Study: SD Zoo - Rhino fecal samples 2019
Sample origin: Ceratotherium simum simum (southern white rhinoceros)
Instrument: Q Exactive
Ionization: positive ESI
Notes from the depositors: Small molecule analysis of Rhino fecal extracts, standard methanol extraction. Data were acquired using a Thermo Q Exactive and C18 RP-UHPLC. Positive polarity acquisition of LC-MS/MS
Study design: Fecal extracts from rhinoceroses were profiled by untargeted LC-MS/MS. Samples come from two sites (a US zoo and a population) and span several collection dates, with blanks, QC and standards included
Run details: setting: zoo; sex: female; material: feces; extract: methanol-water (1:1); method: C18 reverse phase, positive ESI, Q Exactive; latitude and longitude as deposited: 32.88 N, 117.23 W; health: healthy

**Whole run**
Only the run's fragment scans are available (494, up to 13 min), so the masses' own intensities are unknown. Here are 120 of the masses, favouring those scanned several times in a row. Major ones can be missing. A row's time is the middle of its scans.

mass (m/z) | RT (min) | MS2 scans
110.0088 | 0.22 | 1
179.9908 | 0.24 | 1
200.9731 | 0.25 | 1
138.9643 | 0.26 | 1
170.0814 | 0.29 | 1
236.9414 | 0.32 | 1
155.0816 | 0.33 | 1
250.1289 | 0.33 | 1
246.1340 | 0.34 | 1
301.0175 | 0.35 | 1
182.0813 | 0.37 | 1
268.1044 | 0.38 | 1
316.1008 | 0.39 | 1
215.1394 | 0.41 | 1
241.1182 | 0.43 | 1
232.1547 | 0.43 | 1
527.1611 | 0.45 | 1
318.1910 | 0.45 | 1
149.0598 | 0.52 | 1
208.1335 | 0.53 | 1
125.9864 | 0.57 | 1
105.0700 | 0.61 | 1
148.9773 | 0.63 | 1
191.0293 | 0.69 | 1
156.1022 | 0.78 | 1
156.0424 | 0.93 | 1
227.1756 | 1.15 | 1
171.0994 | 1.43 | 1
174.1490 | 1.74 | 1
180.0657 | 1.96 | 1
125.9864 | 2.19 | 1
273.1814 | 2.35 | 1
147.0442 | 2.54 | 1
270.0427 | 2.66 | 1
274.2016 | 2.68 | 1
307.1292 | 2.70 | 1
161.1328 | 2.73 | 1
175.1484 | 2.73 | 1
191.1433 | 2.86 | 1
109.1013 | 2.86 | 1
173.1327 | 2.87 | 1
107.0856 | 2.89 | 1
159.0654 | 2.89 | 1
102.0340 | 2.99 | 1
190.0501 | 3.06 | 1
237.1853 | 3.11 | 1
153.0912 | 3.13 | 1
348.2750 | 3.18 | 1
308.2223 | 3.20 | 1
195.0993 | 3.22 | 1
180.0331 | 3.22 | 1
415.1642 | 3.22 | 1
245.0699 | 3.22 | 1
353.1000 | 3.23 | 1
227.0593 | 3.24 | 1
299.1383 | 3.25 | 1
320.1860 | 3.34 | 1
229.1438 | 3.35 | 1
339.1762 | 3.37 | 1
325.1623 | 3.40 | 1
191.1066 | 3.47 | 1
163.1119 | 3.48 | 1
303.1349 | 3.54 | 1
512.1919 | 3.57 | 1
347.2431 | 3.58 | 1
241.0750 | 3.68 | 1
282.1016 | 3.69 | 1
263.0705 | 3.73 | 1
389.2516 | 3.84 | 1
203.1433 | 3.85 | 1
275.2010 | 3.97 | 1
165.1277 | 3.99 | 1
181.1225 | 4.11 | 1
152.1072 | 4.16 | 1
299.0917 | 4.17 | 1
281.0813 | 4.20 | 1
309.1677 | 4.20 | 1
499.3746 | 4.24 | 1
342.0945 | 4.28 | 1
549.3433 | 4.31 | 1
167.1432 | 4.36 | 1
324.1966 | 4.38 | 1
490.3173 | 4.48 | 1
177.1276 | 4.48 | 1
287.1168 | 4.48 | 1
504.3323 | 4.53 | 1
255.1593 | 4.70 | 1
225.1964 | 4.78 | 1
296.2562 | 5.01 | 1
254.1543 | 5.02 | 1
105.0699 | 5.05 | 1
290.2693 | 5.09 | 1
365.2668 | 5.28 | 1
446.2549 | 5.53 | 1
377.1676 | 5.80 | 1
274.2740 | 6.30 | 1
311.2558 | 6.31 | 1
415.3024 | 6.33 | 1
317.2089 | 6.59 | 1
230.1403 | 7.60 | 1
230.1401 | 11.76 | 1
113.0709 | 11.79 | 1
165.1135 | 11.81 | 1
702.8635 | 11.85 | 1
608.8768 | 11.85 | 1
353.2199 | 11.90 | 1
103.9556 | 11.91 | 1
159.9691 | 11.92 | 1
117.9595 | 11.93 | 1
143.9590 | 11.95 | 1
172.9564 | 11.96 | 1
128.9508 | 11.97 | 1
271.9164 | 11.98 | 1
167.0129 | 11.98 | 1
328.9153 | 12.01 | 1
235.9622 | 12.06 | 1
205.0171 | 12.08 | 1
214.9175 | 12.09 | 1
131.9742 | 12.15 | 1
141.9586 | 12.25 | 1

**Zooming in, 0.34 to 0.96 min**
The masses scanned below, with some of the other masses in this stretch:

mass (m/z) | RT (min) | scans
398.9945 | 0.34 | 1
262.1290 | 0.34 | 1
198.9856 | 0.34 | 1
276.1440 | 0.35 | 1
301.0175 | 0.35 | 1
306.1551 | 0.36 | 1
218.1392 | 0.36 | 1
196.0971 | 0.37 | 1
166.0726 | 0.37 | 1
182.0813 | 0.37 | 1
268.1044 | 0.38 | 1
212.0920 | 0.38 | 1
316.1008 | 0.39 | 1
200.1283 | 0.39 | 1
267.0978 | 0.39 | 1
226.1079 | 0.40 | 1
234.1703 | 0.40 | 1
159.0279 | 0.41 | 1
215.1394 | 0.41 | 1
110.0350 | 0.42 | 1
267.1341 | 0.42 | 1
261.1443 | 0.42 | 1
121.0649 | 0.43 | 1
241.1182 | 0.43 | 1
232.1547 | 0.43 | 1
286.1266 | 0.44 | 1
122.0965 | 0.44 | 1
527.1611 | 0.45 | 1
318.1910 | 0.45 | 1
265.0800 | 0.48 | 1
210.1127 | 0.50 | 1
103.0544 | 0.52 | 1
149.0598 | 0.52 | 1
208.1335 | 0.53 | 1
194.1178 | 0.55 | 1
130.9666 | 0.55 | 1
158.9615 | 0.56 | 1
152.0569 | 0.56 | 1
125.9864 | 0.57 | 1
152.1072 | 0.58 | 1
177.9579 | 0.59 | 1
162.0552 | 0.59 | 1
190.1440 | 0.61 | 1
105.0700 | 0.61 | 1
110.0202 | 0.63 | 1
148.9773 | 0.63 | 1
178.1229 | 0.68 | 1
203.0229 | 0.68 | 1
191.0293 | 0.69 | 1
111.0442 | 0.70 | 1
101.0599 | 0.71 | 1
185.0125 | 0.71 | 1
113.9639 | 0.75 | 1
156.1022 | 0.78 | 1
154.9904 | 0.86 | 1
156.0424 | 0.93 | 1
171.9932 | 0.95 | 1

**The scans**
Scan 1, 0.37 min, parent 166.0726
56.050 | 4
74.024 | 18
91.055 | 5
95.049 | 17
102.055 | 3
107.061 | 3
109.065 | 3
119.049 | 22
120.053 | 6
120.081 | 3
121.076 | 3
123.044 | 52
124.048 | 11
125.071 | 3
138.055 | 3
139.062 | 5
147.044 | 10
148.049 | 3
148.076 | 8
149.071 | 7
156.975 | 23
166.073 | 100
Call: Ion formula probably C6H8N5O+. The call may need more than this one scan.

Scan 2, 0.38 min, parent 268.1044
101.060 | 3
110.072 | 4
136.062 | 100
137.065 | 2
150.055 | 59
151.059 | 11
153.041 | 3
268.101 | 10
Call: [M+H]+ of C10H13N5O4, probably Adenosine, Nc1ncnc2c1ncn2C1OC(CO)C(O)C1O. Class: Purine nucleosides.
Peak formulas, by exact mass: 136.062: C5H6N5+ protonated adenine; 150.055: C8H8NO2+
Possible structures for C10H13N5O4 [M+H]+ (probability): Adenosine, Nc1ncnc2c1ncn2C1OC(CO)C(O)C1O (76%); not listed (24%)

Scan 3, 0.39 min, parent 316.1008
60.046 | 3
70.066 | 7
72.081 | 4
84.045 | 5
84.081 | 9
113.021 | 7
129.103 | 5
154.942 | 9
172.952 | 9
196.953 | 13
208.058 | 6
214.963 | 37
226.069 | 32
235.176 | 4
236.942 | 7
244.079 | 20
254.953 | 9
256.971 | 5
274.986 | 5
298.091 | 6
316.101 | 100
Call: The ion is C11H19NNaO8+.

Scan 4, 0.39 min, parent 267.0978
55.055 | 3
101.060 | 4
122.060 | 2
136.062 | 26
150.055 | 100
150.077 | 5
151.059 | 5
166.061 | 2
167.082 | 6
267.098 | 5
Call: Tentative formulas, best first: C12H15N2O5+ 0.71. If right, neutral C12H14N2O5, [M+H]+. Assuming C12H15N2O5+: peaks explained: 167.082 C8H11N2O2+, 150.055 C8H8NO2+, 101.060 C5H9O2+.

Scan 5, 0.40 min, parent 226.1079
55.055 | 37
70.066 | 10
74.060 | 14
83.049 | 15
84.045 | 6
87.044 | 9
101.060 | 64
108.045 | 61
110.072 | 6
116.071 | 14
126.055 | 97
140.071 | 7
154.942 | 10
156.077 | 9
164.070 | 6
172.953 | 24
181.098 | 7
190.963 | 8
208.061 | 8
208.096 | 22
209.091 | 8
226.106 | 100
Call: Ion C11H16NO4+, likely [M+H]+ of C11H15NO4; structure open.
Peak formulas, by exact mass: 55.055: C4H7+; 70.066: C4H8N+; 74.060: C3H8NO+; 83.049: C5H7O+; 84.045: C4H6NO+; 87.044: C4H7O2+; 101.060: C5H9O2+; 108.045: C6H6NO+; 116.071: C5H10NO2+; 126.055: C6H8NO2+; 140.071: C7H10NO2+ (C4H6O2 lost); 164.070: C9H10NO2+ (C2H6O2 lost); 226.106: C11H16NO4+ precursor

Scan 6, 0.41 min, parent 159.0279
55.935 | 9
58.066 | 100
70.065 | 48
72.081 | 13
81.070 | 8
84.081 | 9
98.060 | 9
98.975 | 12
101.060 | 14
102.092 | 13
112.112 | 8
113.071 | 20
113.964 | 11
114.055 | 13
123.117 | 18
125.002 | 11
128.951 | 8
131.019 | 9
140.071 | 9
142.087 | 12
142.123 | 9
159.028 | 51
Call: Unknown.

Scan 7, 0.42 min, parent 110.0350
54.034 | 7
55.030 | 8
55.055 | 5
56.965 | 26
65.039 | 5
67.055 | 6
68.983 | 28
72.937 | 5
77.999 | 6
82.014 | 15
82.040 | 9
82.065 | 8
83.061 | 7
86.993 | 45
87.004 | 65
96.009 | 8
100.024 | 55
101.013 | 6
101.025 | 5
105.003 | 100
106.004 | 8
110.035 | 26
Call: The ion is C4H4N3O+. Possibly formed in the source. Some main peaks are unassigned, so the spectrum may be mixed.

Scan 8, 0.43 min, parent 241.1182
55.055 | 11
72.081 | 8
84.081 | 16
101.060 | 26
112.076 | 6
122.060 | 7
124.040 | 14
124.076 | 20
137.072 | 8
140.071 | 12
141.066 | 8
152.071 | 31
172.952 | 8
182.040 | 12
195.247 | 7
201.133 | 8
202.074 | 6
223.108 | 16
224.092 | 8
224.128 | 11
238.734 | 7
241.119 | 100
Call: Ion formula probably C11H17N2O4+. This scan alone may not settle the call.
Peak formulas, by exact mass: 55.055: C4H7+; 72.081: C4H10N+; 84.081: C5H10N+; 101.060: C5H9O2+; 112.076: C6H10NO+; 122.060: C7H8NO+; 124.040: C6H6NO2+; 124.076: C7H10NO+; 137.072: C7H9N2O+; 140.071: C7H10NO2+; 141.066: C6H9N2O2+; 152.071: C8H10NO2+ (C3H7NO2 lost); 223.108: C11H15N2O3+ (H2O lost); 224.092: C11H14NO4+ (NH3 lost); 241.119: C11H17N2O4+ precursor

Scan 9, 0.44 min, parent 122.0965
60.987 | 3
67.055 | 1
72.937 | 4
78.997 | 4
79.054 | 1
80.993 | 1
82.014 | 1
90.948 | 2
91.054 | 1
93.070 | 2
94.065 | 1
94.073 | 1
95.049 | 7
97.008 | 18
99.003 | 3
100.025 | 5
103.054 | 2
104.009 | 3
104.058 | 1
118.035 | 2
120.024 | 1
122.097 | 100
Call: Ion formula probably C8H12N+. This scan alone may not settle the call.

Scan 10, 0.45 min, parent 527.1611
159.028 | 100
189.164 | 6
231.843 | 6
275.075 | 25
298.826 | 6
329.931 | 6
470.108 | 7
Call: Ion formula probably C20H24N8NaO8+. This ion alone may not settle the call.
Peak formulas, by exact mass: 189.164: C14H21+

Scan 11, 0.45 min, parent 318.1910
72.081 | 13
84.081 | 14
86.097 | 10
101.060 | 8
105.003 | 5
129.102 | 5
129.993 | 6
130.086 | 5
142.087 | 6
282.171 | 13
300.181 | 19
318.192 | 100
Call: Ion formula probably C15H28NO6+. This scan alone may not settle the call.
Peak formulas, by exact mass: 72.081: C4H10N+; 84.081: C5H10N+; 86.097: C5H12N+; 101.060: C5H9O2+; 130.086: C6H12NO2+; 142.087: C7H12NO2+; 282.171: C15H24NO4+ (2 H2O lost); 300.181: C15H26NO5+ (H2O lost); 318.192: C15H28NO6+ precursor
Possible structures for C15H27NO6 [M+H]+ (probability): CC(C)C(O)(C(=O)OCC1CC[N+]2([O-])CCC(O)C12)C(C)O (17%); CC(C)C(O)(C(=O)OC1CC[N+]2([O-])CCC(CO)C12)C(C)O (11%); not listed (72%)

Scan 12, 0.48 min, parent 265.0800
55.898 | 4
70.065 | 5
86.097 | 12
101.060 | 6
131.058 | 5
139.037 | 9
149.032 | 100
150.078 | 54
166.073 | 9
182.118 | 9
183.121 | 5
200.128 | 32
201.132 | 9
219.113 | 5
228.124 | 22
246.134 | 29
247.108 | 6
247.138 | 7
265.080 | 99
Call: [M+Na]+ of C10H14N2O5, probably Thymidine, Cc1cn(C2CC(O)C(CO)O2)c(=O)[nH]c1=O.

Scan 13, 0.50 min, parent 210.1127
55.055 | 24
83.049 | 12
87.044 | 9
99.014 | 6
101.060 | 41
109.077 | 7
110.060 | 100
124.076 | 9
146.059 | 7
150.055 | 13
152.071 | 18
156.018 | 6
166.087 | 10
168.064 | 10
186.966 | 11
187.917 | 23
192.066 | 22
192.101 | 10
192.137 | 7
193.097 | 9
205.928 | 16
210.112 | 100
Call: Ion C11H16NO3+, likely [M+H]+ of C11H15NO3; structure open.
Peak formulas, by exact mass: 55.055: C4H7+; 83.049: C5H7O+; 87.044: C4H7O2+; 101.060: C5H9O2+; 110.060: C6H8NO+; 124.076: C7H10NO+ (C4H6O2 lost); 150.055: C8H8NO2+ (C3H8O lost); 152.071: C8H10NO2+ (C3H6O lost); 166.087: C9H12NO2+ (C2H4O lost); 192.101: C11H14NO2+ (H2O lost); 210.112: C11H16NO3+ precursor

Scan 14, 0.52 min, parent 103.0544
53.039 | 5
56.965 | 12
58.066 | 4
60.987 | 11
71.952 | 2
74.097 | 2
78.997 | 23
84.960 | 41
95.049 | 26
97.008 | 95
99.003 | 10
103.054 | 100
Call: The ion is C8H7+. Possibly formed in the source. Some main peaks are unassigned, so the spectrum may be mixed.

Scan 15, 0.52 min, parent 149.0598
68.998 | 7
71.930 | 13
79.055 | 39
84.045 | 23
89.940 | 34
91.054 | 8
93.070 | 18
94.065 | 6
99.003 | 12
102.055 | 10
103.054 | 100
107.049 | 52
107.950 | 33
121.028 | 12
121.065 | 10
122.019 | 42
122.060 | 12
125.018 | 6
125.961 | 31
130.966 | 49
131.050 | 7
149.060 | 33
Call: Ion C9H9O2+, likely [M+H]+ of C9H8O2; structure open.

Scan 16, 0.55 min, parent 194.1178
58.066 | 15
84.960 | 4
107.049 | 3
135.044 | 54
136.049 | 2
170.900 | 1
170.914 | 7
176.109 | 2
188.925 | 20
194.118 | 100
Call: [M]+ of C11H16NO2; best candidate, uncertain: (4-carboxyphenyl)methyl-trimethylazanium, C[N+](C)(C)Cc1ccc(C(=O)O)cc1. Class: Benzene and substituted derivatives.
Peak formulas, by exact mass: 58.066: C3H8N+; 107.049: C7H7O+ (C4H9NO lost); 135.044: C8H7O2+ (C3H9N lost); 194.118: C11H16NO2+ precursor
Possible structures for C11H16NO2 [M]+ (probability): (4-carboxyphenyl)methyl-trimethylazanium, C[N+](C)(C)Cc1ccc(C(=O)O)cc1 (67%); (3-carboxyphenyl)methyl-trimethylazanium, C[N+](C)(C)Cc1cccc(C(=O)O)c1 (3%); not listed (30%)

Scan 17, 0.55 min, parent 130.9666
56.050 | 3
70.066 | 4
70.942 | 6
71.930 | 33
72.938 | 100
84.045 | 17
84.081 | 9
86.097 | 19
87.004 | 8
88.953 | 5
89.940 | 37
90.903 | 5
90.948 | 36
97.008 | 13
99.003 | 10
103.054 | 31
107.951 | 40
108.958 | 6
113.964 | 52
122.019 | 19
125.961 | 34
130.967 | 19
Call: Probably not a sample metabolite as such: iron adduct ion, FeC2H5NO2+.

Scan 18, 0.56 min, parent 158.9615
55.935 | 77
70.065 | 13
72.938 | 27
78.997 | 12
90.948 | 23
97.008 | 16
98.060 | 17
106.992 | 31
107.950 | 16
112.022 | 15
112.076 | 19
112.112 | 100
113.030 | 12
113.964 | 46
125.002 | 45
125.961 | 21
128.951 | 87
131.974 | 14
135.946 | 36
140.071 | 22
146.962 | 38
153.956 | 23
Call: Likely salt cluster ion.

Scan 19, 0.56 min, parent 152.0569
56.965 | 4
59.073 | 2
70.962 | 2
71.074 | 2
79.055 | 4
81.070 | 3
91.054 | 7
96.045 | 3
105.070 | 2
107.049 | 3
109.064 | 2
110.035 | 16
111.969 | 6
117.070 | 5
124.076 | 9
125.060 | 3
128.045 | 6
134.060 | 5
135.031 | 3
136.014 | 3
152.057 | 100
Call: The ion is C5H6N5O+.

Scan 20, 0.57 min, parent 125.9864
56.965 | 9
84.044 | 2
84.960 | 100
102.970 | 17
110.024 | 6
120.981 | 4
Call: Probably not a sample metabolite as such: calcium adduct ion, CaC3H4NO2+.

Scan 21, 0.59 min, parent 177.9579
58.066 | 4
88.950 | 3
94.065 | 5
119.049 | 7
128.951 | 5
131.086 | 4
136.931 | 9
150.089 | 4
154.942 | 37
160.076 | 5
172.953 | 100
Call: Likely inorganic or metal-containing ion.

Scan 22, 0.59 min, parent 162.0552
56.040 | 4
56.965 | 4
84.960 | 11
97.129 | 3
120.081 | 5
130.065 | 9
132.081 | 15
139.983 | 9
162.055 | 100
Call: Ion formula probably C9H8NO2+.

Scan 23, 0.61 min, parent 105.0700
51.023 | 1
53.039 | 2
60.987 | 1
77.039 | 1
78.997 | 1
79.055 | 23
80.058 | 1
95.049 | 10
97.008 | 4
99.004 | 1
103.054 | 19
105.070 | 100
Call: The ion is C8H9+.

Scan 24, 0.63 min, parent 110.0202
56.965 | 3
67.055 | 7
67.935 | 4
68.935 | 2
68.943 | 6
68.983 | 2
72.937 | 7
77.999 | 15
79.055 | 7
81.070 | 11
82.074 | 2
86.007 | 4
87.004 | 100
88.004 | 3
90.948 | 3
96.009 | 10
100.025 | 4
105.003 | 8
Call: Likely inorganic or metal-containing ion. This scan alone may not settle the call.

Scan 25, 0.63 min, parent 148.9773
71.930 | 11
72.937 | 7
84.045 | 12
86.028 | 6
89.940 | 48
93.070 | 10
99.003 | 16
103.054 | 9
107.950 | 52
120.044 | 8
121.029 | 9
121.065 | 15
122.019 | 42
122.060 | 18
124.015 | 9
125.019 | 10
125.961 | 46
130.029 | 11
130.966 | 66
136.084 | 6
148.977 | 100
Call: Likely inorganic or metal-containing ion.

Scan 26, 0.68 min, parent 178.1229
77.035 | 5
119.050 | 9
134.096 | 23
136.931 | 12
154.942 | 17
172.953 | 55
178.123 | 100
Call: Ion formula probably C11H16NO+.

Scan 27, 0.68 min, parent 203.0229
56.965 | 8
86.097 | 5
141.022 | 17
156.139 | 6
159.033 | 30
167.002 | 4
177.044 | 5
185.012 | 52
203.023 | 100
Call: Probably not a sample metabolite as such: calcium adduct ion, CaC6H11O5+.

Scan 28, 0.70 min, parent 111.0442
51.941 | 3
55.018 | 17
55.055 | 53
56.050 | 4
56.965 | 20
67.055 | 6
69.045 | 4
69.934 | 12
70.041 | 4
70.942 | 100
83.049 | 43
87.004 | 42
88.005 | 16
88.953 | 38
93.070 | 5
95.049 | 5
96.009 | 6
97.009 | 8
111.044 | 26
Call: The ion is C6H7O2+. Some main peaks are unassigned, so the spectrum may be mixed.

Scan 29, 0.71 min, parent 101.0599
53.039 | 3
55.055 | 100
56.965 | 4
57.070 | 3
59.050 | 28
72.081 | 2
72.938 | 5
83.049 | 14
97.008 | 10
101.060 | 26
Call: [M+H]+ of C5H8O2; best candidate, uncertain: 5-valerolactone, O=C1CCCCO1. Class: Lactones.
Peak formulas, by exact mass: 55.055: C4H7+ (CH2O2 lost); 59.050: C3H7O+ (C2H2O lost); 83.049: C5H7O+ (H2O lost); 101.060: C5H9O2+ precursor
Possible structures for C5H8O2 [M+H]+ (probability): 5-valerolactone, O=C1CCCCO1 (64%); Gamma-Valerolactone, CC1CCC(=O)O1 (5%); not listed (31%)

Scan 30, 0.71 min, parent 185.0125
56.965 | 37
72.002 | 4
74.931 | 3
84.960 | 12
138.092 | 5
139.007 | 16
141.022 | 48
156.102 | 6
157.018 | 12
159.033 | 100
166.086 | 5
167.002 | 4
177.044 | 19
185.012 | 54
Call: Probably not a sample metabolite as such: calcium adduct ion, CaC6H9O4+.

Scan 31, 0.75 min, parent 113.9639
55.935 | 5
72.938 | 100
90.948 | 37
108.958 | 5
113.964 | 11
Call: Likely inorganic or metal-containing ion.

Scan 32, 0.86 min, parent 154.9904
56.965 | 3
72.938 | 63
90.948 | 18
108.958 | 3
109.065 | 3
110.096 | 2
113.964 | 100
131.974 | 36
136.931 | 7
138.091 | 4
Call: Likely inorganic or metal-containing ion.

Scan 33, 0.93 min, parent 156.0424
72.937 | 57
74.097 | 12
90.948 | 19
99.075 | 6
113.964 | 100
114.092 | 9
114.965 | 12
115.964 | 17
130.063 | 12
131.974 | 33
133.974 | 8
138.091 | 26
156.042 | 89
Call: No annotation.

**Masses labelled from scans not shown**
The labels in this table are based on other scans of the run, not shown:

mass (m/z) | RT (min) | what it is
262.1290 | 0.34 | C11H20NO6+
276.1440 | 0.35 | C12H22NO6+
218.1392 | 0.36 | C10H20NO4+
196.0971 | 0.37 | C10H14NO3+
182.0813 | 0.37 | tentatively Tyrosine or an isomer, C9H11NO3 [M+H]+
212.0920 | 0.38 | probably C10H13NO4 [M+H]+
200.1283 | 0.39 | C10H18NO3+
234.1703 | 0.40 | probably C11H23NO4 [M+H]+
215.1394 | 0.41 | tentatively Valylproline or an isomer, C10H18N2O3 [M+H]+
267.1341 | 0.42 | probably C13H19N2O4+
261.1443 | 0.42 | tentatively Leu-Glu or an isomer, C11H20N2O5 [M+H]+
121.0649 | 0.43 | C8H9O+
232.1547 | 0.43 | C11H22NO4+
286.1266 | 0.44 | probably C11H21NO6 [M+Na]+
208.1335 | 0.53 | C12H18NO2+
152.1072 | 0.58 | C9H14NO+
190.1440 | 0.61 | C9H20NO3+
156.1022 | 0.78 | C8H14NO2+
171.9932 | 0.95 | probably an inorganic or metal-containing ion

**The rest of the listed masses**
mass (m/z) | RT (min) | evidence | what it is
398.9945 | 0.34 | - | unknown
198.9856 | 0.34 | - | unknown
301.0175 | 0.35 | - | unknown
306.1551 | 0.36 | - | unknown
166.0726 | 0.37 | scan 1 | tentatively C6H8N5O+
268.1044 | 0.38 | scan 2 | likely Adenosine, C10H13N5O4 [M+H]+
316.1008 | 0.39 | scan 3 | probably C11H19NNaO8+
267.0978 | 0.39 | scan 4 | unknown
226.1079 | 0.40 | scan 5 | probably C11H15NO4 [M+H]+
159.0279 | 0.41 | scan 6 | unknown
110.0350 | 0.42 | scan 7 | probably C4H4N3O+ (the spectrum may be mixed)
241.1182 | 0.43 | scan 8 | tentatively C11H17N2O4+
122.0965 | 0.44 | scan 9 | tentatively C8H12N+
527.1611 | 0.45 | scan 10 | tentatively C20H24N8NaO8+
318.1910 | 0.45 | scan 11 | tentatively C15H28NO6+
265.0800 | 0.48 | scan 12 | likely Thymidine, C10H14N2O5 [M+Na]+
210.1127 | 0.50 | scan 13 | probably C11H15NO3 [M+H]+
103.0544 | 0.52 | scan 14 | probably C8H7+ (the spectrum may be mixed)
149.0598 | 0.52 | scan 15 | probably C9H8O2 [M+H]+
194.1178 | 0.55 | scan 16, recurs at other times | tentatively (4-carboxyphenyl)methyl-trimethylazanium, C11H16NO2 [M]+, usually a lab contaminant (perhaps background, or a peak's tail)
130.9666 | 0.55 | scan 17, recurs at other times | probably an iron adduct ion (perhaps background, or a peak's tail)
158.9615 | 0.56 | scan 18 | probably a salt cluster ion
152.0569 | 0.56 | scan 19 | probably C5H6N5O+
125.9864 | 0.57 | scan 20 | probably a calcium adduct ion
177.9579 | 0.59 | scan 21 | probably an inorganic or metal-containing ion
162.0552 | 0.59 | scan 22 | tentatively C9H8NO2+
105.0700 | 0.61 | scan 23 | probably C8H9+
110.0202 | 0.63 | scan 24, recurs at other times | probably an inorganic or metal-containing ion (perhaps background, or a peak's tail)
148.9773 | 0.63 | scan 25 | probably an inorganic or metal-containing ion
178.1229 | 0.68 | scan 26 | tentatively C11H16NO+
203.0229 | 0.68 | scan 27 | probably a calcium adduct ion
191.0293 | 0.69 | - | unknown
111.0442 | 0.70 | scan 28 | probably C6H7O2+ (the spectrum may be mixed)
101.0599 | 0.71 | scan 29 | tentatively 5-valerolactone, C5H8O2 [M+H]+
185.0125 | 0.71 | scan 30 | probably a calcium adduct ion
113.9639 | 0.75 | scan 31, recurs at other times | probably an inorganic or metal-containing ion (perhaps background, or a peak's tail)
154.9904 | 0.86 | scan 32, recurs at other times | probably an inorganic or metal-containing ion (perhaps background, or a peak's tail)
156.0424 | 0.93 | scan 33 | unknown